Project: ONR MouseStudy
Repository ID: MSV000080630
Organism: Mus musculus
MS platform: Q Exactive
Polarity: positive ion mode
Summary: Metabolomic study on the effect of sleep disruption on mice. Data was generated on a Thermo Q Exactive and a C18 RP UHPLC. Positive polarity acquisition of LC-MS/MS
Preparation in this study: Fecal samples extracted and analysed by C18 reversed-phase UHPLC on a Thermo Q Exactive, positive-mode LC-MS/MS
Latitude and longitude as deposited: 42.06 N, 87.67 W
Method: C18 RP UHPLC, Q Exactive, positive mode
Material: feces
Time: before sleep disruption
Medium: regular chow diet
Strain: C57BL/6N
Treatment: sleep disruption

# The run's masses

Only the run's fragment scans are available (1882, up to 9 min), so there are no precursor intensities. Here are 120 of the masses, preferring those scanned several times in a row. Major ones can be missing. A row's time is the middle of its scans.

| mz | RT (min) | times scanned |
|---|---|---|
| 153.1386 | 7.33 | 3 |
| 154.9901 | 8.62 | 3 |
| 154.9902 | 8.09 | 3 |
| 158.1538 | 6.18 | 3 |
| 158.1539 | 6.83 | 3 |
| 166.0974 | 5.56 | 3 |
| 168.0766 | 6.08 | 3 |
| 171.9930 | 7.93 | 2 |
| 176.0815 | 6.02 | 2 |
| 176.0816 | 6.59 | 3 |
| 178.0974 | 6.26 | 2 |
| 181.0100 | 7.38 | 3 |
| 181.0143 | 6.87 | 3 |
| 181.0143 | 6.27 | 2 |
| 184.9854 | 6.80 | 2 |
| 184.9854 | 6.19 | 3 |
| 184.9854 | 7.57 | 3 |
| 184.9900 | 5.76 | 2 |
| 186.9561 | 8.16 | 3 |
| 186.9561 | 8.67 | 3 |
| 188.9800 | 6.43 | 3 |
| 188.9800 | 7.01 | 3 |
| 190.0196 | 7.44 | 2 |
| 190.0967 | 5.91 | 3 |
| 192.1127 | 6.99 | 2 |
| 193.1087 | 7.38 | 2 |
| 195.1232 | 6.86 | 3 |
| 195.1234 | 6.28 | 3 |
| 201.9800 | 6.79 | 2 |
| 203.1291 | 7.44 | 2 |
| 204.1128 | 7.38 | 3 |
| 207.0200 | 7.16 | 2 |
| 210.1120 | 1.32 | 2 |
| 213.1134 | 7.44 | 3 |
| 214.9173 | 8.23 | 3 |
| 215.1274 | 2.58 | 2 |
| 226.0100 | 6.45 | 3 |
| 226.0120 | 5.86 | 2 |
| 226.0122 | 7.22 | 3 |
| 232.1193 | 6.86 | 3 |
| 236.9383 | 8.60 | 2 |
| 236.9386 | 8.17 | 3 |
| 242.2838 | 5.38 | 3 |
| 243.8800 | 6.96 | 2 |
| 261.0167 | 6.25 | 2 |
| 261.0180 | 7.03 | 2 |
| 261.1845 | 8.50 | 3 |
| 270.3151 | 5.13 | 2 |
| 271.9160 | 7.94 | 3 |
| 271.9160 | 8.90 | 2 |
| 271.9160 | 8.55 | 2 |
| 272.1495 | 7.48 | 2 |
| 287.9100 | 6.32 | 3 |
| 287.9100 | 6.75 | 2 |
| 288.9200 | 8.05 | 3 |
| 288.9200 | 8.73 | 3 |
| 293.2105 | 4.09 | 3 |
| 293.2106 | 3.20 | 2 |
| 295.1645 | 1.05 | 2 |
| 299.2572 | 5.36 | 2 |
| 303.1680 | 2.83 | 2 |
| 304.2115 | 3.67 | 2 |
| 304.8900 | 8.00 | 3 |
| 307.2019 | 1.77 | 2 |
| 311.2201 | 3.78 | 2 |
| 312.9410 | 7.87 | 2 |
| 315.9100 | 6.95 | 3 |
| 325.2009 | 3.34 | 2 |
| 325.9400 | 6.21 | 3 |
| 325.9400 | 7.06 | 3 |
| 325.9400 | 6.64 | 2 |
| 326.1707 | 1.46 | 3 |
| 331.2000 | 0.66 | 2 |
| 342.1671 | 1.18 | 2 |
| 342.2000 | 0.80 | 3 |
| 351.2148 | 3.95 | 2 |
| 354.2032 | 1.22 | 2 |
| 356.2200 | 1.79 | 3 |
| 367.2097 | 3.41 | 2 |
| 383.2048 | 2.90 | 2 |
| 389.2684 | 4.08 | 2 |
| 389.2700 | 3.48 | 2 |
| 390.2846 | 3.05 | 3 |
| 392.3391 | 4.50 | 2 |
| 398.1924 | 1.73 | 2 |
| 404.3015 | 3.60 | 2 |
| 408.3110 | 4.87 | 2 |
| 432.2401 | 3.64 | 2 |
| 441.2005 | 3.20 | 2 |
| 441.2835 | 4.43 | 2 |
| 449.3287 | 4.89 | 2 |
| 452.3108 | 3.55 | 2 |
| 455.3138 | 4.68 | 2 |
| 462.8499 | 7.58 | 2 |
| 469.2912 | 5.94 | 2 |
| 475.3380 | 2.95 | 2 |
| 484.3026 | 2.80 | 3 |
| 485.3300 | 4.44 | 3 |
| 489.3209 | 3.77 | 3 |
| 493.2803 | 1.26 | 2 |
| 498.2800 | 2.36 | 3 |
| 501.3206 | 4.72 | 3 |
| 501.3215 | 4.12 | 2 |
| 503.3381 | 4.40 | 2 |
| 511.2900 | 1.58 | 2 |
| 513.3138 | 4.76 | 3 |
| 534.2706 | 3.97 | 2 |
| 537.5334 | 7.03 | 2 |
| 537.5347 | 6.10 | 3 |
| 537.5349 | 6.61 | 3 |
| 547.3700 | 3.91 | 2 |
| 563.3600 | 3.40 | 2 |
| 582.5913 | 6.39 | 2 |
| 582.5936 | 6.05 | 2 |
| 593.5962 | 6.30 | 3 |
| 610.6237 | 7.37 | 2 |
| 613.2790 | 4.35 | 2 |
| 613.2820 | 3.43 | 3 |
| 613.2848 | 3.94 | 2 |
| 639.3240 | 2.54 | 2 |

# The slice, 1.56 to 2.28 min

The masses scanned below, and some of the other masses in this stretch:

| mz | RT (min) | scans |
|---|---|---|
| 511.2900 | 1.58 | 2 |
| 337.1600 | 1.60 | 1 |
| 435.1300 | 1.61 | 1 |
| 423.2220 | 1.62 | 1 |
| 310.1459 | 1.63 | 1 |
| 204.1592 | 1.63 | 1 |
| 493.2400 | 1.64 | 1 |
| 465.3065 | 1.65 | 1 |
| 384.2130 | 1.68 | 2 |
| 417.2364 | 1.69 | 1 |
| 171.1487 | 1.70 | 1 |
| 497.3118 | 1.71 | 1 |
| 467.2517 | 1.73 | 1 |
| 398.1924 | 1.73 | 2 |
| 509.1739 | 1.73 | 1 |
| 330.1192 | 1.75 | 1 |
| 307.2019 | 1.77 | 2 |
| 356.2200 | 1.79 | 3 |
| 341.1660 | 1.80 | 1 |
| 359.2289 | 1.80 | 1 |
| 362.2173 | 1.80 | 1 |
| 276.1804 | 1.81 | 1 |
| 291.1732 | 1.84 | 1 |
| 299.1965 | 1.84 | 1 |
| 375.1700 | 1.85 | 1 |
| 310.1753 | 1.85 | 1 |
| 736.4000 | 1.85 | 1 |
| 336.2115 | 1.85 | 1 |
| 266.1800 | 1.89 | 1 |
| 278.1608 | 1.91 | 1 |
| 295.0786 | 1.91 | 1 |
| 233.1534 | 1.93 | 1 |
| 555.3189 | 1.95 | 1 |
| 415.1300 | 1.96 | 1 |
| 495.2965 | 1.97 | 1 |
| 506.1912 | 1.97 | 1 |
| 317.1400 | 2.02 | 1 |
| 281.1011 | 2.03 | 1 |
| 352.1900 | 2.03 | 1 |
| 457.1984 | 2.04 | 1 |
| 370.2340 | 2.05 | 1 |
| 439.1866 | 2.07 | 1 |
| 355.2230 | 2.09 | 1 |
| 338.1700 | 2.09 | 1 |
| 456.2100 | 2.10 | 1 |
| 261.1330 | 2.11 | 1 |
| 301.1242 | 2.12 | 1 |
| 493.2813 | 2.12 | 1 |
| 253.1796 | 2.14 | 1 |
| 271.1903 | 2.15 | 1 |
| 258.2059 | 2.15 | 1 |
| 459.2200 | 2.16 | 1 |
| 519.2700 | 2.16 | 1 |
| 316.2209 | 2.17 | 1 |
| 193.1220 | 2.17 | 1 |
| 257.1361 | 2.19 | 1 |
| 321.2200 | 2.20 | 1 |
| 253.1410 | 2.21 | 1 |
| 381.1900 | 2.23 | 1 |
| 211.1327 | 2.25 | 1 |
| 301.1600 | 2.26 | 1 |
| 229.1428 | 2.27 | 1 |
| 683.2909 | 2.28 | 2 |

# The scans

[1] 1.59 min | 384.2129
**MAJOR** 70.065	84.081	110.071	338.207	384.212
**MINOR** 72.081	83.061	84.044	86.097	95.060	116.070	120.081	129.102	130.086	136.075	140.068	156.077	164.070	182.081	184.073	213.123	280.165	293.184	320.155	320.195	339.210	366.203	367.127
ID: Ion C18H30N3O6+, likely [M+H]+ of C18H29N3O6; structure open. (p = 0.74).
Assigned peaks: 70.065 = C4H8N+; 72.081 = C4H10N+; 83.061 = C4H7N2+; 84.044 = C4H6NO+; 84.081 = C5H10N+; 86.097 = C5H12N+; 95.060 = C5H7N2+; 110.071 = C5H8N3+; 116.070 = C5H10NO2+; 120.081 = C8H10N+; 129.102 = C6H13N2O+; 130.086 = C6H12NO2+; 136.075 = C8H10NO+; 156.077 = C6H10N3O2+; 164.070 = C9H10NO2+; 182.081 = C9H12NO3+; 213.123 = C10H17N2O3+; 280.165 = C14H22N3O3+; 293.184 = C16H25N2O3+; 320.195 = C17H26N3O3+; 338.207 = C17H28N3O4+; 366.203 = C18H28N3O5+; 384.212 = C18H30N3O6+ (precursor)
Chance of each structure for C18H29N3O6 [M+H]+: CCCNC(=O)C1OC1C(=O)NC(C(=O)N1CCCC1C(=O)O)C(C)CC (19%); not listed (81%)

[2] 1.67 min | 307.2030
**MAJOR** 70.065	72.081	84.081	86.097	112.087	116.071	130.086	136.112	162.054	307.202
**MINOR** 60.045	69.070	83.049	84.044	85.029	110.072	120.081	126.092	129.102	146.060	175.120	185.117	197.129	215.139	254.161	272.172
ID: Ion C17H27N2O3+, likely [M+H]+ of C17H26N2O3; structure open. (p = 0.73).
Assigned peaks: 60.045 = C2H6NO+; 69.070 = C5H9+; 70.065 = C4H8N+; 72.081 = C4H10N+; 83.049 = C5H7O+; 84.044 = C4H6NO+; 84.081 = C5H10N+; 86.097 = C5H12N+; 116.071 = C5H10NO2+; 120.081 = C8H10N+; 126.092 = C7H12NO+; 129.102 = C6H13N2O+; 130.086 = C6H12NO2+; 136.112 = C9H14N+; 146.060 = C9H8NO+; 162.054 = C9H8NO2+; 197.129 = C10H17N2O2+; 307.202 = C17H27N2O3+ (precursor)
Chance of each structure for C17H26N2O3 [M+H]+: CC(=O)NC(CCCCNCCCc1ccccc1)C(=O)O (in silico) (9%); 2-amino-6-[4-(4-methylphenyl)butanoylamino]hexanoic acid, Cc1ccc(CCCC(=O)NCCCCC(N)C(=O)O)cc1 (4%); not listed (87%)

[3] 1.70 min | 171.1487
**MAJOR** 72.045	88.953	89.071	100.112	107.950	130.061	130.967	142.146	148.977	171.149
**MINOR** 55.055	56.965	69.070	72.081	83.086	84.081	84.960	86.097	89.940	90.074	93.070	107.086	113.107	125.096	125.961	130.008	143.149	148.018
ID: Ion C9H19N2O+, likely [M+H]+ of C9H18N2O; structure open. (p = 0.89).
Assigned peaks: 55.055 = C4H7+; 72.045 = C3H6NO+; 72.081 = C4H10N+; 83.086 = C6H11+; 86.097 = C5H12N+; 89.071 = C3H9N2O+; 93.070 = C7H9+; 100.112 = C6H14N+; 107.086 = C8H11+; 113.107 = C6H13N2+; 171.149 = C9H19N2O+ (precursor)
Chance of each structure for C9H18N2O [M+H]+: 3-Cyclohexyl-1,1-dimethylurea, CN(C)C(=O)NC1CCCCC1 (32%); 1-Cyclohexyl-3-ethylurea, CCNC(=O)NC1CCCCC1 (4%); not listed (64%)

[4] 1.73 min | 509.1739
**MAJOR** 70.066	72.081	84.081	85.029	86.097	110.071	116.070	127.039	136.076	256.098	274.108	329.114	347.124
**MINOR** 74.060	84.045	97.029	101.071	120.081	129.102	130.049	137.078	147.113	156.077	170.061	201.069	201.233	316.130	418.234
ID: Precursor loses C6H10O5 to 347.124, C6H12O6 to 329.114. Low-mass fragments fit 120.081 C8H10N+, 116.070 C5H10NO2+, 101.071 C4H9N2O+, 86.097 C5H12N+, 85.029 C4H5O2+, 84.081 C5H10N+, 84.045 C4H6NO+, 74.060 C3H8NO+, 72.081 C4H10N+, 70.066 C4H8N+. Possible markers: 86.097 (leucine or isoleucine immonium), 84.081 (lysine or pipecolate immonium), 70.066 (proline immonium).

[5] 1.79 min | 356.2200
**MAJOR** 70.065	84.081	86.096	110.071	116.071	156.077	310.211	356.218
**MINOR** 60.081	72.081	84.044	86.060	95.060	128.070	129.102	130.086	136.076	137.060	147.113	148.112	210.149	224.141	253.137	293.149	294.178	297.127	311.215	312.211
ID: Ion C17H30N3O5+, likely [M+H]+ of C17H29N3O5; structure open. (p = 0.72). Likely class: Carboxylic acids and derivatives. This scan alone may not settle the call.
Assigned peaks: 60.081 = C3H10N+; 70.065 = C4H8N+; 72.081 = C4H10N+; 84.044 = C4H6NO+; 84.081 = C5H10N+; 86.060 = C4H8NO+; 86.096 = C5H12N+; 95.060 = C5H7N2+; 110.071 = C5H8N3+; 116.071 = C5H10NO2+; 128.070 = C6H10NO2+; 129.102 = C6H13N2O+; 130.086 = C6H12NO2+; 136.076 = C8H10NO+; 137.060 = C8H9O2+; 147.113 = C6H15N2O2+; 148.112 = C10H14N+; 156.077 = C6H10N3O2+; 210.149 = C12H20NO2+; 293.149 = C15H21N2O4+; 310.211 = C16H28N3O3+; 356.218 = C17H30N3O5+ (precursor)

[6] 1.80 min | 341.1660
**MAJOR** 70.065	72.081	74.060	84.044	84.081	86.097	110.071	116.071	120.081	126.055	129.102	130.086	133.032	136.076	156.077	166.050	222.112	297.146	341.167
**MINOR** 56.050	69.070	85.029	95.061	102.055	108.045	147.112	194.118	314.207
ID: Low-mass fragments fit 147.112 C6H15N2O2+, 120.081 C8H10N+, 116.071 C5H10NO2+, 102.055 C4H8NO2+, 95.061 C5H7N2+, 86.097 C5H12N+, 85.029 C4H5O2+, 84.081 C5H10N+, 84.044 C4H6NO+, 74.060 C3H8NO+, 72.081 C4H10N+, 70.065 C4H8N+, 69.070 C5H9+, 56.050 C3H6N+. Possible markers: 120.081 (phenylalanine immonium), 86.097 (leucine or isoleucine immonium), 84.081 (lysine or pipecolate immonium).

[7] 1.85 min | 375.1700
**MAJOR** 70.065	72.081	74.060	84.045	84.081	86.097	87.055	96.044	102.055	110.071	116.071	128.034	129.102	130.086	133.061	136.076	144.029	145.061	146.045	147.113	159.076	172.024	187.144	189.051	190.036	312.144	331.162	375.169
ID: Low-mass fragments fit 128.034 C5H6NO3+, 116.071 C5H10NO2+, 102.055 C4H8NO2+, 87.055 C3H7N2O+, 86.097 C5H12N+, 84.081 C5H10N+, 84.045 C4H6NO+, 74.060 C3H8NO+, 72.081 C4H10N+, 70.065 C4H8N+. Possible markers: 86.097 (leucine or isoleucine immonium), 84.081 (lysine or pipecolate immonium), 84.045 (glutamate or glutamine fragment).

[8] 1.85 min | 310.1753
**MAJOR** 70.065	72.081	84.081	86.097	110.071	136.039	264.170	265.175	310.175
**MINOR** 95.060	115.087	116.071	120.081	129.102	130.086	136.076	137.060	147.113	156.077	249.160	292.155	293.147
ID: Ion C13H25N3NaO4+, likely [M+Na]+ of C13H25N3O4; structure open. This scan alone may not settle the call. (p = 0.84).
Assigned peaks: 70.065 = C4H8N+; 72.081 = C4H10N+; 84.081 = C5H10N+; 86.097 = C5H12N+; 95.060 = C5H7N2+; 110.071 = C5H8N3+; 115.087 = C5H11N2O+; 116.071 = C5H10NO2+; 120.081 = C8H10N+; 129.102 = C6H13N2O+; 130.086 = C6H12NO2+; 136.039 = C7H6NO2+; 137.060 = C8H9O2+; 147.113 = C6H15N2O2+; 264.170 = C12H23N3NaO2+; 293.147 = C13H22N2NaO4+; 310.175 = C13H25N3NaO4+ (precursor)

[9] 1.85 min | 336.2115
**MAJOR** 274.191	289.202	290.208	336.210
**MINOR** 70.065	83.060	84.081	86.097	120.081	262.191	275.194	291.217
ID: Tentative formulas, best first: C14H30N3O6+, score 0.57. The first would be C14H29N3O6 as [M+H]+. If C14H30N3O6+: assigned ions: 120.081 C8H10N+, 86.097 C5H12N+, 84.081 C5H10N+, 70.065 C4H8N+.

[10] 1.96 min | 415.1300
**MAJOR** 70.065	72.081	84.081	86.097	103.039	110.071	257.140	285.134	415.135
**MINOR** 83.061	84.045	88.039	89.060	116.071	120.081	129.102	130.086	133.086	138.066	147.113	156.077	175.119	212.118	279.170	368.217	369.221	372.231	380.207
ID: Tentative formulas, best first: C21H23N2O5S+, score 0.12. Low-mass fragments fit 120.081 C8H10N+, 116.071 C5H10NO2+, 103.039 C4H7O3+, 89.060 C4H9O2+, 88.039 C3H6NO2+, 86.097 C5H12N+, 84.081 C5H10N+, 84.045 C4H6NO+, 83.061 C4H7N2+, 72.081 C4H10N+, 70.065 C4H8N+. Possible markers: 86.097 (leucine or isoleucine immonium), 84.081 (lysine or pipecolate immonium), 70.065 (proline immonium).

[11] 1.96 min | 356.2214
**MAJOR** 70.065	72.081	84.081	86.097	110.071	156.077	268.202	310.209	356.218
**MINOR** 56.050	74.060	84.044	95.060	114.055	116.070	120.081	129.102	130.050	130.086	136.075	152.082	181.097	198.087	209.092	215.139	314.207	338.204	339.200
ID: Ion formula probably C17H30N3O5+. (p = 0.78).
Assigned peaks: 56.050 = C3H6N+; 70.065 = C4H8N+; 72.081 = C4H10N+; 74.060 = C3H8NO+; 84.044 = C4H6NO+; 84.081 = C5H10N+; 86.097 = C5H12N+; 95.060 = C5H7N2+; 110.071 = C5H8N3+; 114.055 = C5H8NO2+; 116.070 = C5H10NO2+; 120.081 = C8H10N+; 129.102 = C6H13N2O+; 130.050 = C5H8NO3+; 130.086 = C6H12NO2+; 136.075 = C8H10NO+; 152.082 = C7H10N3O+; 156.077 = C6H10N3O2+; 181.097 = C9H13N2O2+; 198.087 = C8H12N3O3+; 209.092 = C10H13N2O3+; 215.139 = C10H19N2O3+; 268.202 = C14H26N3O2+; 314.207 = C15H28N3O4+; 356.218 = C17H30N3O5+ (precursor)

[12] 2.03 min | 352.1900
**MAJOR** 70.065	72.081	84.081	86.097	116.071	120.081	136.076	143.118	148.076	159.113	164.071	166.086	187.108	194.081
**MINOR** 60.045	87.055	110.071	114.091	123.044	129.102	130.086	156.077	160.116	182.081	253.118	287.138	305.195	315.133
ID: [M+H]+ of C17H25N3O5; a weak lead is Val-Ser-Phe, CC(C)C(N)C(=O)NC(CO)C(=O)NC(Cc1ccccc1)C(=O)O or something close to it. (p = 0.66). Likely class: Polypeptides.
Assigned peaks: 60.045 = C2H6NO+; 70.065 = C4H8N+; 72.081 = C4H10N+; 84.081 = C5H10N+; 86.097 = C5H12N+; 87.055 = C3H7N2O+; 110.071 = C5H8N3+; 114.091 = C6H12NO+; 116.071 = C5H10NO2+; 120.081 = C8H10N+; 123.044 = C7H7O2+; 129.102 = C6H13N2O+; 130.086 = C6H12NO2+; 136.076 = C8H10NO+; 143.118 = C7H15N2O+; 148.076 = C9H10NO+; 156.077 = C6H10N3O2+; 159.113 = C7H15N2O2+; 164.071 = C9H10NO2+; 166.086 = C9H12NO2+; 182.081 = C9H12NO3+; 187.108 = C8H15N2O3+; 194.081 = C10H12NO3+; 253.118 = C12H17N2O4+; 287.138 = C16H19N2O3+

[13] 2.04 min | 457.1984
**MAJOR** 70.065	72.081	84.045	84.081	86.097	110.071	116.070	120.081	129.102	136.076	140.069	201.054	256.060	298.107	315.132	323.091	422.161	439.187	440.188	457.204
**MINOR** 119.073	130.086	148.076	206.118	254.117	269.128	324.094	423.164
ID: Ion formula probably C24H29N2O7+. This scan alone may not settle the call. (p = 0.67).
Assigned peaks: 70.065 = C4H8N+; 72.081 = C4H10N+; 84.045 = C4H6NO+; 84.081 = C5H10N+; 86.097 = C5H12N+; 116.070 = C5H10NO2+; 120.081 = C8H10N+; 129.102 = C6H13N2O+; 130.086 = C6H12NO2+; 136.076 = C8H10NO+; 148.076 = C9H10NO+; 201.054 = C12H9O3+; 206.118 = C12H16NO2+; 254.117 = C16H16NO2+; 256.060 = C14H10NO4+; 269.128 = C16H17N2O2+; 298.107 = C17H16NO4+; 315.132 = C17H19N2O4+; 323.091 = C19H15O5+; 422.161 = C24H24NO6+; 439.187 = C24H27N2O6+
Chance of each structure for C24H28N2O7 [M+H]+: COc1cc(C2c3cc(O)c(OC)cc3C=C(C(=O)O)C2C(=O)NCCCCN)ccc1O (in silico) (10%); not listed (90%)

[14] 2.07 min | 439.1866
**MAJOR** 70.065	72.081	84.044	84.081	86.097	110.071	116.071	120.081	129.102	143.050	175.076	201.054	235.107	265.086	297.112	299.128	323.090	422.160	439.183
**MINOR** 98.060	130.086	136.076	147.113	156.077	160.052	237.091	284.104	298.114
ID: Ion formula probably C24H27N2O6+. Another ion of the same compound would help confirm this. (p = 0.89).
Assigned peaks: 70.065 = C4H8N+; 72.081 = C4H10N+; 84.044 = C4H6NO+; 84.081 = C5H10N+; 86.097 = C5H12N+; 98.060 = C5H8NO+; 116.071 = C5H10NO2+; 120.081 = C8H10N+; 129.102 = C6H13N2O+; 130.086 = C6H12NO2+; 136.076 = C8H10NO+; 143.050 = C10H7O+; 147.113 = C6H15N2O2+; 175.076 = C11H11O2+; 201.054 = C12H9O3+; 235.107 = C12H15N2O3+; 237.091 = C16H13O2+; 265.086 = C17H13O3+; 297.112 = C18H17O4+; 299.128 = C18H19O4+; 323.090 = C19H15O5+; 422.160 = C24H24NO6+; 439.183 = C24H27N2O6+ (precursor)

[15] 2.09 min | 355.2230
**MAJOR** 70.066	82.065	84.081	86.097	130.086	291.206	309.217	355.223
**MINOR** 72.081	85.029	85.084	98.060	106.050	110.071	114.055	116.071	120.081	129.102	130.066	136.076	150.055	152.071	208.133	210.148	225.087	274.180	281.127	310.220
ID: Ion C18H31N2O5+, likely [M+H]+ of C18H30N2O5; structure open. This scan alone may not settle the call. (p = 0.71).
Assigned peaks: 70.066 = C4H8N+; 72.081 = C4H10N+; 82.065 = C5H8N+; 84.081 = C5H10N+; 85.029 = C4H5O2+; 86.097 = C5H12N+; 98.060 = C5H8NO+; 106.050 = C3H8NO3+; 114.055 = C5H8NO2+; 116.071 = C5H10NO2+; 120.081 = C8H10N+; 129.102 = C6H13N2O+; 130.066 = C9H8N+; 130.086 = C6H12NO2+; 136.076 = C8H10NO+; 150.055 = C8H8NO2+; 152.071 = C8H10NO2+; 208.133 = C12H18NO2+; 210.148 = C12H20NO2+; 225.087 = C10H13N2O4+; 274.180 = C17H24NO2+; 291.206 = C17H27N2O2+; 309.217 = C17H29N2O3+; 355.223 = C18H31N2O5+ (precursor)

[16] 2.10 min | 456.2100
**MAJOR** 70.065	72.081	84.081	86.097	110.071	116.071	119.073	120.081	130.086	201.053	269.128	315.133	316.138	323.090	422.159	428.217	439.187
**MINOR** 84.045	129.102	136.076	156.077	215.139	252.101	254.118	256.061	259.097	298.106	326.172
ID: [M+H]+ of C24H29N3O6; a weak lead is Renieramide, CC(C)CC1NC(=O)C(N)Cc2ccc(O)c(c2)Oc2ccc(cc2)CC(C(=O)O)NC1=O or something close to it. (p = 0.51). Likely class: Carboxylic acids and derivatives.
Assigned peaks: 70.065 = C4H8N+; 72.081 = C4H10N+; 84.045 = C4H6NO+; 84.081 = C5H10N+; 86.097 = C5H12N+; 110.071 = C5H8N3+; 116.071 = C5H10NO2+; 120.081 = C8H10N+; 129.102 = C6H13N2O+; 130.086 = C6H12NO2+; 136.076 = C8H10NO+; 156.077 = C6H10N3O2+; 215.139 = C10H19N2O3+; 252.101 = C16H14NO2+; 254.118 = C16H16NO2+; 256.061 = C14H10NO4+; 259.097 = C15H15O4+; 269.128 = C16H17N2O2+; 298.106 = C17H16NO4+; 315.133 = C17H19N2O4+; 323.090 = C19H15O5+; 326.172 = C15H24N3O5+; 428.217 = C23H30N3O5+; 439.187 = C24H27N2O6+
Chance of each structure for C24H29N3O6 [M+H]+: Renieramide, CC(C)CC1NC(=O)C(N)Cc2ccc(O)c(c2)Oc2ccc(cc2)CC(C(=O)O)NC1=O (41%); CCC(C)C1NC(=O)C(N)Cc2ccc(O)c(c2)Oc2ccc(cc2)CC(C(=O)O)NC1=O (in silico) (3%); not listed (56%)

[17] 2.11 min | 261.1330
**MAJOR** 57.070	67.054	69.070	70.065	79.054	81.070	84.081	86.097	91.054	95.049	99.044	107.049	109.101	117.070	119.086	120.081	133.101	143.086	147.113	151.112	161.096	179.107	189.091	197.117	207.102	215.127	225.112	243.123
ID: Tentative formulas, best first: C13H17N4O2+, score 0.19. Precursor loses H2O to 243.123, 3 H2O to 207.102, CH2O2 + H2O to 197.117, C6H12O6 to 81.070. Low-mass fragments fit 143.086 C11H11+, 120.081 C8H10N+, 119.086 C9H11+, 109.101 C8H13+, 91.054 C7H7+, 86.097 C5H12N+, 84.081 C5H10N+, 81.070 C6H9+, 79.054 C6H7+, 70.065 C4H8N+, 69.070 C5H9+, 67.054 C5H7+, 57.070 C4H9+. Possible markers: 120.081 (phenylalanine immonium), 91.054 (benzyl or tropylium), 86.097 (leucine or isoleucine immonium).

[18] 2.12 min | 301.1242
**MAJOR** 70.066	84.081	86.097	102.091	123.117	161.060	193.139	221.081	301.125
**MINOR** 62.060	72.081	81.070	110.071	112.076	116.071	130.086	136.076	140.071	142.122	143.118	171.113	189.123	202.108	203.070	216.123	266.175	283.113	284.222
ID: Precursor loses H2O to 283.113. Low-mass fragments fit 123.117 C9H15+, 116.071 C5H10NO2+, 86.097 C5H12N+, 84.081 C5H10N+, 81.070 C6H9+, 72.081 C4H10N+, 70.066 C4H8N+, 62.060 C2H8NO+. Possible markers: 86.097 (leucine or isoleucine immonium), 84.081 (lysine or pipecolate immonium), 70.066 (proline immonium).

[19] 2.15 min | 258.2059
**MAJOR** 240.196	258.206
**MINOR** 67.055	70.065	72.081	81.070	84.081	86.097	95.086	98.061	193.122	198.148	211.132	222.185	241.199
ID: Ion C14H28NO3+, likely [M+H]+ of C14H27NO3; structure open. (p = 0.91).
Assigned peaks: 70.065 = C4H8N+; 72.081 = C4H10N+; 81.070 = C6H9+; 84.081 = C5H10N+; 95.086 = C7H11+; 222.185 = C14H24NO+; 240.196 = C14H26NO2+; 258.206 = C14H28NO3+ (precursor)
Chance of each structure for C14H27NO3 [M+H]+: CC1NC(CCCCCCCC(=O)O)CCC1O (21%); not listed (79%)

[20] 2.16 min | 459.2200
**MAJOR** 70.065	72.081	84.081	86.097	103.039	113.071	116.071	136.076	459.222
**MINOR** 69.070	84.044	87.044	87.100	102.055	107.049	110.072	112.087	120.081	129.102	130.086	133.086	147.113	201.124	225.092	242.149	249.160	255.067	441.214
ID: Low-mass fragments fit 120.081 C8H10N+, 116.071 C5H10NO2+, 113.071 C5H9N2O+, 103.039 C4H7O3+, 86.097 C5H12N+, 84.081 C5H10N+, 84.044 C4H6NO+, 72.081 C4H10N+, 70.065 C4H8N+. Possible markers: 86.097 (leucine or isoleucine immonium), 84.081 (lysine or pipecolate immonium), 70.065 (proline immonium).

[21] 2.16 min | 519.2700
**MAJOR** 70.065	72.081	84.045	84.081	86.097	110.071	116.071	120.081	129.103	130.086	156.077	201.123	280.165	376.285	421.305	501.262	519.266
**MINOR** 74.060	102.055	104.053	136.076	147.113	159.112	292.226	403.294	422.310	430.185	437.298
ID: Precursor loses H2O to 501.262. Low-mass fragments fit 120.081 C8H10N+, 116.071 C5H10NO2+, 102.055 C4H8NO2+, 86.097 C5H12N+, 84.081 C5H10N+, 84.045 C4H6NO+, 74.060 C3H8NO+, 72.081 C4H10N+, 70.065 C4H8N+. Possible markers: 120.081 (phenylalanine immonium), 86.097 (leucine or isoleucine immonium), 84.081 (lysine or pipecolate immonium).

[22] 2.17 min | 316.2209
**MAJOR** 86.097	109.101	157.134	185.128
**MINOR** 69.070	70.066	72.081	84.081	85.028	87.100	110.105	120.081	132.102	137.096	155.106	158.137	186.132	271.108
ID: Ion C15H30N3O4+, likely [M+H]+ of C15H29N3O4; structure open. (p = 0.97).
Assigned peaks: 70.066 = C4H8N+; 72.081 = C4H10N+; 84.081 = C5H10N+; 85.028 = C4H5O2+; 86.097 = C5H12N+; 109.101 = C8H13+; 120.081 = C8H10N+; 132.102 = C6H14NO2+; 155.106 = C9H15O2+; 157.134 = C8H17N2O+; 185.128 = C9H17N2O2+
Chance of each structure for C15H29N3O4 [M+H]+: Ala-Ile-Ile, CCC(C)C(NC(=O)C(NC(=O)C(C)N)C(C)CC)C(=O)O (8%); Ala-Ile-Leu, CCC(C)C(NC(=O)C(C)N)C(=O)NC(CC(C)C)C(=O)O (6%); Ala-Leu-Ile, CCC(C)C(NC(=O)C(CC(C)C)NC(=O)C(C)N)C(=O)O (5%); Ala-Leu-Leu, CC(C)CC(NC(=O)C(CC(C)C)NC(=O)C(C)N)C(=O)O (3%); not listed (78%)

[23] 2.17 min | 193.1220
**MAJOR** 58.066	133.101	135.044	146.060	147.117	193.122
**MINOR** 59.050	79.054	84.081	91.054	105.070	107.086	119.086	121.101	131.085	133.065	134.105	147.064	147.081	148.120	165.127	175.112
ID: Composition C12H17O2+; not identified further. (p = 0.99).
Assigned peaks: 59.050 = C3H7O+; 91.054 = C7H7+; 105.070 = C8H9+; 107.086 = C8H11+; 119.086 = C9H11+; 131.085 = C10H11+; 133.065 = C9H9O+; 133.101 = C10H13+; 135.044 = C8H7O2+; 147.081 = C10H11O+; 147.117 = C11H15+; 165.127 = C11H17O+; 175.112 = C12H15O+; 193.122 = C12H17O2+ (precursor)

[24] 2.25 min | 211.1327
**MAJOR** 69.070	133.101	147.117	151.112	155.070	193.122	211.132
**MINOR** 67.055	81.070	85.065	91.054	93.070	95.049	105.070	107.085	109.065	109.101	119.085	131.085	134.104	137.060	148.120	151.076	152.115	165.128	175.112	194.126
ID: Jasmonic acid, C12H18O3, [M+H]+, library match (level 2). SMILES CCC=CCC1C(=O)CCC1CC(=O)O. Compound class: Lipids and lipid-like molecules > Fatty Acyls.
Assigned peaks: 67.055 = C5H7+; 69.070 = C5H9+; 81.070 = C6H9+; 85.065 = C5H9O+; 91.054 = C7H7+; 93.070 = C7H9+; 95.049 = C6H7O+; 105.070 = C8H9+; 107.085 = C8H11+; 109.065 = C7H9O+; 109.101 = C8H13+; 119.085 = C9H11+; 131.085 = C10H11+; 133.101 = C10H13+; 137.060 = C8H9O2+; 147.117 = C11H15+; 151.076 = C9H11O2+; 151.112 = C10H15O+; 155.070 = C8H11O3+; 165.128 = C11H17O+; 175.112 = C12H15O+; 193.122 = C12H17O2+; 211.132 = C12H19O3+ (precursor)

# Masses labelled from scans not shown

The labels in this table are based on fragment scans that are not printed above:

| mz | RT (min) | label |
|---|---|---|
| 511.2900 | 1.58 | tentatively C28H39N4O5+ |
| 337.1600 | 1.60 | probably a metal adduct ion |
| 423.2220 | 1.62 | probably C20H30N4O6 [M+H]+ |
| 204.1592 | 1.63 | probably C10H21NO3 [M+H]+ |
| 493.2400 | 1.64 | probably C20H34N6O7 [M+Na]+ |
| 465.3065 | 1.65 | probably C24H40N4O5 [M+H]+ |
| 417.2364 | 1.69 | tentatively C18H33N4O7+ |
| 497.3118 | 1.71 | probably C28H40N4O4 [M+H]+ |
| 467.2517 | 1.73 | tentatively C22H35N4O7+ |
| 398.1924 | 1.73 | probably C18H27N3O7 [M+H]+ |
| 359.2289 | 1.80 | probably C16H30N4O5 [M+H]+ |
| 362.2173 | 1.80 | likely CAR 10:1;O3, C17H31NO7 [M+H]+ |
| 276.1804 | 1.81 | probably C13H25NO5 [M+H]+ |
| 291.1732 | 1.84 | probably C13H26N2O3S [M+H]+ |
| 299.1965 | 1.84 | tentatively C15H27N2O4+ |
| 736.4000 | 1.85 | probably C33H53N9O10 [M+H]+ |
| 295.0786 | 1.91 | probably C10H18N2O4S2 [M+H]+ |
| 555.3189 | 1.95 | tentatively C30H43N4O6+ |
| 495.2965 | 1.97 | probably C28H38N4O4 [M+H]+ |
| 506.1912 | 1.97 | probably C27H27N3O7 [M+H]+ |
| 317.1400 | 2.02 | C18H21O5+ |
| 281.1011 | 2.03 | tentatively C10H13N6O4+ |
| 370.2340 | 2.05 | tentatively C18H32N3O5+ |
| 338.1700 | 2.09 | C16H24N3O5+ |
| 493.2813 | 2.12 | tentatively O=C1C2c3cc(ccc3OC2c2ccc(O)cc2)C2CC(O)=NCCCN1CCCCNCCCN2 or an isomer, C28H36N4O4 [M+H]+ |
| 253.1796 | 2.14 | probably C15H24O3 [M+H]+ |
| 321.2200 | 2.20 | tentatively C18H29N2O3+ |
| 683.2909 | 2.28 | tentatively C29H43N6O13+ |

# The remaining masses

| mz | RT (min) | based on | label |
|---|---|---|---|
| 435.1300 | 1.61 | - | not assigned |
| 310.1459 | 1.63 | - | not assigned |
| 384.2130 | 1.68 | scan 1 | probably C18H29N3O6 [M+H]+ |
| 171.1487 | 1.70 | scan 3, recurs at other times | probably C9H18N2O [M+H]+ (perhaps background, or a peak's tail) |
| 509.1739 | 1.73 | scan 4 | not assigned |
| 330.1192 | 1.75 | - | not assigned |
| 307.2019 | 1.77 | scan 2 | probably C17H26N2O3 [M+H]+ |
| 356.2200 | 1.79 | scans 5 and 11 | probably C17H29N3O5 [M+H]+ |
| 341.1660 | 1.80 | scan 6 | not assigned |
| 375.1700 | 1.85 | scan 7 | not assigned |
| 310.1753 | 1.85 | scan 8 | probably C13H25N3O4 [M+Na]+ |
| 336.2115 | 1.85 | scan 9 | not assigned |
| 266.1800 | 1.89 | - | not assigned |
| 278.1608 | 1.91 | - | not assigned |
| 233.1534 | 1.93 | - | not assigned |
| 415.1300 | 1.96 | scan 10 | not assigned |
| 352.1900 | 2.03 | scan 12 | tentatively Val-Ser-Phe or an isomer, C17H25N3O5 [M+H]+ |
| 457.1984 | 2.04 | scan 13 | tentatively C24H29N2O7+ |
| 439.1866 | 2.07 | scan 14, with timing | probably [M+H-NH3]+ of the molecule that gives 456.2100 (tentatively Renieramide or an isomer) |
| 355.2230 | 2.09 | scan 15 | probably C18H30N2O5 [M+H]+ |
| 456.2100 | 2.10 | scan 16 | tentatively Renieramide or an isomer, C24H29N3O6 [M+H]+ |
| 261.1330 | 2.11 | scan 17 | not assigned |
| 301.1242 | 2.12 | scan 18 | not assigned |
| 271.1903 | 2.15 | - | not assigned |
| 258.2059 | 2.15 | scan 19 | probably C14H27NO3 [M+H]+ |
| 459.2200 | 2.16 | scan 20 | not assigned |
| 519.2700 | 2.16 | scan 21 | not assigned |
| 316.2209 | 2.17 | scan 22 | probably C15H29N3O4 [M+H]+ |
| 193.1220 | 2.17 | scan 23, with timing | probably [M+H-H2O]+ of the molecule that gives 211.1327 (putatively Jasmonic acid) |
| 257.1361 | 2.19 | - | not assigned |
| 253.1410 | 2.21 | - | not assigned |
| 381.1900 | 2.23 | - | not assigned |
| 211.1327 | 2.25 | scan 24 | putatively Jasmonic acid, C12H18O3 [M+H]+ |
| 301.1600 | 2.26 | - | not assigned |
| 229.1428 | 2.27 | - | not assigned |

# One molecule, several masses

- At 2.10 min, 2 masses probably come from one molecule, tentatively Renieramide or an isomer (C24H29N3O6): 456.2100 [M+H]+ and 439.1866 [M+H-NH3]+.
- At 2.25 min, 2 masses probably come from one molecule, putatively Jasmonic acid (C12H18O3): 211.1327 [M+H]+ and 193.1220 [M+H-H2O]+.